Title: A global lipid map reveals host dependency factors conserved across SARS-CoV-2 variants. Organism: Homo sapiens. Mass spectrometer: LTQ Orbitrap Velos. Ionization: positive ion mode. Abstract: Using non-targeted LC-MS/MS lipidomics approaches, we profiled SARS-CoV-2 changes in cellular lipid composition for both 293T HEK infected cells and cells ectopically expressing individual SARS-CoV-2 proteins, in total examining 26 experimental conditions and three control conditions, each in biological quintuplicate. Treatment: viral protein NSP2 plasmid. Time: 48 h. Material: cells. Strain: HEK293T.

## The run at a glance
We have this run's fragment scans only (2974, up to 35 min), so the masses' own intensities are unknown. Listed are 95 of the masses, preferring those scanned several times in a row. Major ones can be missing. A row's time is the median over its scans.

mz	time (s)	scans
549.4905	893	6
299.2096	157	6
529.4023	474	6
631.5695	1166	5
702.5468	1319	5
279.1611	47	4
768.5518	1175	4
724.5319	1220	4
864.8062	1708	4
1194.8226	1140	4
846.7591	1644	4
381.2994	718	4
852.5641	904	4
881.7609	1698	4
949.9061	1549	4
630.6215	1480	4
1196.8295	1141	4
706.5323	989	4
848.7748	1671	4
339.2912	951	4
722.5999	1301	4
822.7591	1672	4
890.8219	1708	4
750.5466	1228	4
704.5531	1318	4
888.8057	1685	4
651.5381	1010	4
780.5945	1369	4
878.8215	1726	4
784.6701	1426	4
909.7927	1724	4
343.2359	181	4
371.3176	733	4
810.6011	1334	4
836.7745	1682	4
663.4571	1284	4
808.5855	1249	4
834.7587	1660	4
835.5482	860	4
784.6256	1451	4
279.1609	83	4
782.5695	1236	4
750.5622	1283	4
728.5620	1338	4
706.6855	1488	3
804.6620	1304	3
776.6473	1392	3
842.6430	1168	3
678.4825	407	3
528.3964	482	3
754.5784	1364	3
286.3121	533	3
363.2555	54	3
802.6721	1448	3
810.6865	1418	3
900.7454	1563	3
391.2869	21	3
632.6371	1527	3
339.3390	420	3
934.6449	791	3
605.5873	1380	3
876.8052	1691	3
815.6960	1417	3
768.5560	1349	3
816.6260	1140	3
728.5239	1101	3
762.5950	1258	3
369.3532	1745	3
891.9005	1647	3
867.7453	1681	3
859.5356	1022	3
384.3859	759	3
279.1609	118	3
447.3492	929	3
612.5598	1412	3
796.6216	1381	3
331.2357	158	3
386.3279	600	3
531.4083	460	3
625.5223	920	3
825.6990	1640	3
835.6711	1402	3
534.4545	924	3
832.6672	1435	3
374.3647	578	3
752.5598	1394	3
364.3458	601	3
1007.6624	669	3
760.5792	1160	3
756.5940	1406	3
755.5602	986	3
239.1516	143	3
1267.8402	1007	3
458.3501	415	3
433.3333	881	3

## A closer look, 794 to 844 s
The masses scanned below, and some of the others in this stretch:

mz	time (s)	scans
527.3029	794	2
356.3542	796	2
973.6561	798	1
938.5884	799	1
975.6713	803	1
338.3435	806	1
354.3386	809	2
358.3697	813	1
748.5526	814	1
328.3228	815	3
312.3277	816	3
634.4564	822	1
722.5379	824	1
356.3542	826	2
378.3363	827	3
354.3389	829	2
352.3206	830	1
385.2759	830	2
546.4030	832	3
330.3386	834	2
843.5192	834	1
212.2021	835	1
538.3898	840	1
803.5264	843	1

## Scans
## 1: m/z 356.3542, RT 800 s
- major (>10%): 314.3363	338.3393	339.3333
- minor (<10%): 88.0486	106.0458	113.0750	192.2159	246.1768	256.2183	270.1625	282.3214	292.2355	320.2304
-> Tentative composition C22H46NO2+.

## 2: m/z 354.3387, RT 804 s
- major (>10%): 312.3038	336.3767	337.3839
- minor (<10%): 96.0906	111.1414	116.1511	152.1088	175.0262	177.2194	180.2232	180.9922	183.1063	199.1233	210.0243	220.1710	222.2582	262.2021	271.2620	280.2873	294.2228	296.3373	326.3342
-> Tentative composition C22H44NO2+. This scan alone may not settle the call. Some main peaks are unassigned, so the spectrum may be mixed.

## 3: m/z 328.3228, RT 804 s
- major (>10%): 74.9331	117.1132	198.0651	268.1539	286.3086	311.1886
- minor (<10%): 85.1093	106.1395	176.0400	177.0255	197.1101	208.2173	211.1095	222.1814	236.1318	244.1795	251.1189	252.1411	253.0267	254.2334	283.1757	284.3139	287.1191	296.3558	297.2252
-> Tentative composition C20H42NO2+. Some main peaks are unassigned, so the spectrum may be mixed.

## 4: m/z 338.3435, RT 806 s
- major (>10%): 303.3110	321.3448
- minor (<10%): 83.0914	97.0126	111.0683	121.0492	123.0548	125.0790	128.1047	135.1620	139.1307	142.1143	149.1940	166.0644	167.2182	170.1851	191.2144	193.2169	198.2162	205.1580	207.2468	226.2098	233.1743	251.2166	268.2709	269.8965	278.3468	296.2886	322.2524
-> Composition C22H44NO+; not identified further. This scan alone may not settle the call. Some main peaks are unassigned, so the spectrum may be mixed.

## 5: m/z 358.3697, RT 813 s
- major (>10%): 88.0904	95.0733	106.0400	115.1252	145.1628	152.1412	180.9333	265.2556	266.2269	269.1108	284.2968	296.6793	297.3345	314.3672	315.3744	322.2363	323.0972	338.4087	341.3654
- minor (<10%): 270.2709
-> Composition C22H48NO2+; not identified further.

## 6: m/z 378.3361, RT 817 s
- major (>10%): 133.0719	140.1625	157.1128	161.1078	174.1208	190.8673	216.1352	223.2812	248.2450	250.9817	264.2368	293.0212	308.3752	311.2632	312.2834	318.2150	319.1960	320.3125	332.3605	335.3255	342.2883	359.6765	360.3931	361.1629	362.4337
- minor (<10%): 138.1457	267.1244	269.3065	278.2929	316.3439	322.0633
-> Composition C22H45NNaO2+; not identified further. This ion alone may not settle the call. Some main peaks are unassigned, so the spectrum may be mixed.

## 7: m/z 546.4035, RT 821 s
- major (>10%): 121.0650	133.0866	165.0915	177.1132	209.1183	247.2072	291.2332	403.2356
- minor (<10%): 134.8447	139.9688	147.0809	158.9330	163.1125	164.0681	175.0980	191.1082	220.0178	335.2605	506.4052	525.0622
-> Tentatively CCCCCCCCCc1ccc(OCCOCCOCCOCCOCCOCCOCCO)cc1 or a related isomer (C29H52O8, [M+NH4]+).
Assigned peaks:
121.0650 C8H9O+
147.0809 C10H11O+
163.1125 C11H15O+
165.0915 C10H13O2+
191.1082 C12H15O2+
209.1183 C12H17O3+
247.2072 C17H27O+
291.2332 C19H31O2+
403.2356 C20H35O8+
Ranked candidates for C29H52O8 [M+NH4]+:
21% CCCCCCCCCc1ccc(OCCOCCOCCOCCOCCOCCOCCO)cc1
17% CCCCCCC(C)(C)c1ccc(OCCOCCOCCOCCOCCOCCOCCO)cc1
62% other

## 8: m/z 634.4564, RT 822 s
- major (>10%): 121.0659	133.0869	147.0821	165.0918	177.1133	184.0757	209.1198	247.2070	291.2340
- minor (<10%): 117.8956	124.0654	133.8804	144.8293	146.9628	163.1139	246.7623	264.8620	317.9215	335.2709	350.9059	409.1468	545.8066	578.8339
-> Low-mass fragments fit 133.0869 C6H13O3+, 121.0659 C8H9O+. Commonly read as 133.0869 (polyethylene glycol unit), though other structures fit.

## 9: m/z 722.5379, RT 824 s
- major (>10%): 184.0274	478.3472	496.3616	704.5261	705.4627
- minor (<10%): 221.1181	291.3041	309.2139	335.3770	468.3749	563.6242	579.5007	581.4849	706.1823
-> Tentative composition C38H77NO9P+. This scan alone may not settle the call.

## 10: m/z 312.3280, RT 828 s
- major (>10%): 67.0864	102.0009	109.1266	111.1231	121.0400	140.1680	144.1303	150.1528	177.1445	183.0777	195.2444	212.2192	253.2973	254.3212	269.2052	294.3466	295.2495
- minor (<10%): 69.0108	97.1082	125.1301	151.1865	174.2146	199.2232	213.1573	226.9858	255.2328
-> Tentative composition C20H42NO+. This scan alone may not settle the call. Some main peaks are unassigned, so the spectrum may be mixed.

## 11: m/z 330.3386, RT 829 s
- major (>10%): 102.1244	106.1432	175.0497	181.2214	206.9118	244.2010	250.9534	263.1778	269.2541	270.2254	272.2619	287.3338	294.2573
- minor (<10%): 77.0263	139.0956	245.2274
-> Tentative composition C20H44NO2+. Some main peaks are unassigned, so the spectrum may be mixed.

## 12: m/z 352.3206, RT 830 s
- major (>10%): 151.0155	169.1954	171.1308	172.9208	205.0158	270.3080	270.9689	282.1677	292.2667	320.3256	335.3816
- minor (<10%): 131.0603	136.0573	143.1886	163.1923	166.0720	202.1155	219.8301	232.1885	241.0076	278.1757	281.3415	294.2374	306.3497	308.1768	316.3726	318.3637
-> Tentative composition C20H43NNaO2+. This ion alone may not settle the call. Some main peaks are unassigned, so the spectrum may be mixed.

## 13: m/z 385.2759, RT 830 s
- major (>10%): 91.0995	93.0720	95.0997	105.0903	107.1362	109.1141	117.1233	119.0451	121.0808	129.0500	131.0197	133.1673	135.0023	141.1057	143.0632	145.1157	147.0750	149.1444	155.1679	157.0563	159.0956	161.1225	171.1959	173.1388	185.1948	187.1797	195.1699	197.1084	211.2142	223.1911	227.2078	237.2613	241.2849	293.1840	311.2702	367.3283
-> Composition C25H37O3+; not identified further. This scan alone may not settle the call. Some main peaks are unassigned, so the spectrum may be mixed.

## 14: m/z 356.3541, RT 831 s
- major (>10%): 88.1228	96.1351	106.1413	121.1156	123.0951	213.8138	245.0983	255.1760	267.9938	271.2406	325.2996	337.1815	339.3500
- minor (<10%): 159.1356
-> Composition C22H46NO2+; not identified further. Some main peaks are unassigned, so the spectrum may be mixed.

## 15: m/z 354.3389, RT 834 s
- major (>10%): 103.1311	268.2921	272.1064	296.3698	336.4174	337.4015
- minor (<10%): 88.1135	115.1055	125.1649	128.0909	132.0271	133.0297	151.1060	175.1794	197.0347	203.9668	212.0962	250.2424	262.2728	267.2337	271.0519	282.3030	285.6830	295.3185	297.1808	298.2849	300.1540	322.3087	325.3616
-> Tentative composition C22H44NO2+. This scan alone may not settle the call. Some main peaks are unassigned, so the spectrum may be mixed.

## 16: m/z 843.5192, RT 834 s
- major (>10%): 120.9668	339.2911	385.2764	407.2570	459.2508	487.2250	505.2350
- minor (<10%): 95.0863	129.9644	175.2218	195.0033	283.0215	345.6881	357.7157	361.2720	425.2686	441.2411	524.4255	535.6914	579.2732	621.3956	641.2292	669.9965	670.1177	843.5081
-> Tentative composition C46H77NaO10P+.
Assigned peaks:
195.0033 C3H9NaO6P+
339.2911 C21H39O3+
385.2764 C25H37O3+
459.2508 C21H41NaO7P+
487.2250 C25H37NaO6P+
505.2350 C25H39NaO7P+

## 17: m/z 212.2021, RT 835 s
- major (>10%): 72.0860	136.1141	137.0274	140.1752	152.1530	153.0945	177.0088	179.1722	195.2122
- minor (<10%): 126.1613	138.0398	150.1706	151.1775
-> Tentative composition C13H26NO+. This scan alone may not settle the call. Some main peaks are unassigned, so the spectrum may be mixed.

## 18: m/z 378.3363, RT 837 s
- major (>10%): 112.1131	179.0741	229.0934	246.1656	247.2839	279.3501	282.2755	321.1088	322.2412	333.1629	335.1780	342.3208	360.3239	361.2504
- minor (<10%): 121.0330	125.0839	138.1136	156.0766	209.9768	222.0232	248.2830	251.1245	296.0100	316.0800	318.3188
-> Composition C22H45NNaO2+; not identified further. This ion alone may not settle the call.

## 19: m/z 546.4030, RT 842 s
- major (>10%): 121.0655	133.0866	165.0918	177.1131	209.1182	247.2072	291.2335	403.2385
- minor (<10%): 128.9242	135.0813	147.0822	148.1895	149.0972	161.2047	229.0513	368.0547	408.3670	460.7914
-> Tentatively CCCCCCCCCc1ccc(OCCOCCOCCOCCOCCOCCOCCO)cc1 or a related isomer (C29H52O8, [M+NH4]+).
Assigned peaks:
121.0655 C8H9O+
135.0813 C9H11O+
147.0822 C10H11O+
149.0972 C10H13O+
165.0918 C10H13O2+
209.1182 C12H17O3+
247.2072 C17H27O+
291.2335 C19H31O2+
Ranked candidates for C29H52O8 [M+NH4]+:
21% CCCCCCCCCc1ccc(OCCOCCOCCOCCOCCOCCOCCO)cc1
17% CCCCCCC(C)(C)c1ccc(OCCOCCOCCOCCOCCOCCOCCO)cc1
62% other

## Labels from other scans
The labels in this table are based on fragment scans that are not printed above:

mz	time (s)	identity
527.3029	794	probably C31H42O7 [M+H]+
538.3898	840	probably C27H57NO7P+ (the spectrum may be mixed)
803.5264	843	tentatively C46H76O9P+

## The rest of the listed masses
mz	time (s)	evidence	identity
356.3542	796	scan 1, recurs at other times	tentatively C22H46NO2+ (perhaps background, or a peak's tail)
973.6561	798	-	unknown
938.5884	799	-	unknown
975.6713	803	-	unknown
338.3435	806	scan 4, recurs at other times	probably C22H44NO+ (the spectrum may be mixed) (perhaps background, or a peak's tail)
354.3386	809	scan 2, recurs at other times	tentatively C22H44NO2+ (the spectrum may be mixed) (perhaps background, or a peak's tail)
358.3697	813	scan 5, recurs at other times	probably C22H48NO2+ (perhaps background, or a peak's tail)
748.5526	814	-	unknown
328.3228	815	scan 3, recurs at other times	tentatively C20H42NO2+ (the spectrum may be mixed) (perhaps background, or a peak's tail)
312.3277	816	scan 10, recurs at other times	tentatively C20H42NO+ (the spectrum may be mixed) (perhaps background, or a peak's tail)
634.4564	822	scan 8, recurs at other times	unknown (perhaps background, or a peak's tail)
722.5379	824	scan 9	tentatively C38H77NO9P+
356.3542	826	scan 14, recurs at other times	probably C22H46NO2+ (the spectrum may be mixed) (perhaps background, or a peak's tail)
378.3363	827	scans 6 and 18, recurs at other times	probably C22H45NNaO2+ (the spectrum may be mixed) (perhaps background, or a peak's tail)
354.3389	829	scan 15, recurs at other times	tentatively C22H44NO2+ (the spectrum may be mixed) (perhaps background, or a peak's tail)
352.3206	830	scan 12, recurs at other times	tentatively C20H43NNaO2+ (the spectrum may be mixed) (perhaps background, or a peak's tail)
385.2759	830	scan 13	probably C25H37O3+ (the spectrum may be mixed)
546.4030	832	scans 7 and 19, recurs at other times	tentatively CCCCCCCCCc1ccc(OCCOCCOCCOCCOCCOCCOCCO)cc1 or an isomer, C29H52O8 [M+NH4]+, usually a lab contaminant (perhaps background, or a peak's tail)
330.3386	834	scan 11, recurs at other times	tentatively C20H44NO2+ (the spectrum may be mixed) (perhaps background, or a peak's tail)
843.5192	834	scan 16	tentatively C46H77NaO10P+
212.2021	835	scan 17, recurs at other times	tentatively C13H26NO+ (the spectrum may be mixed) (perhaps background, or a peak's tail)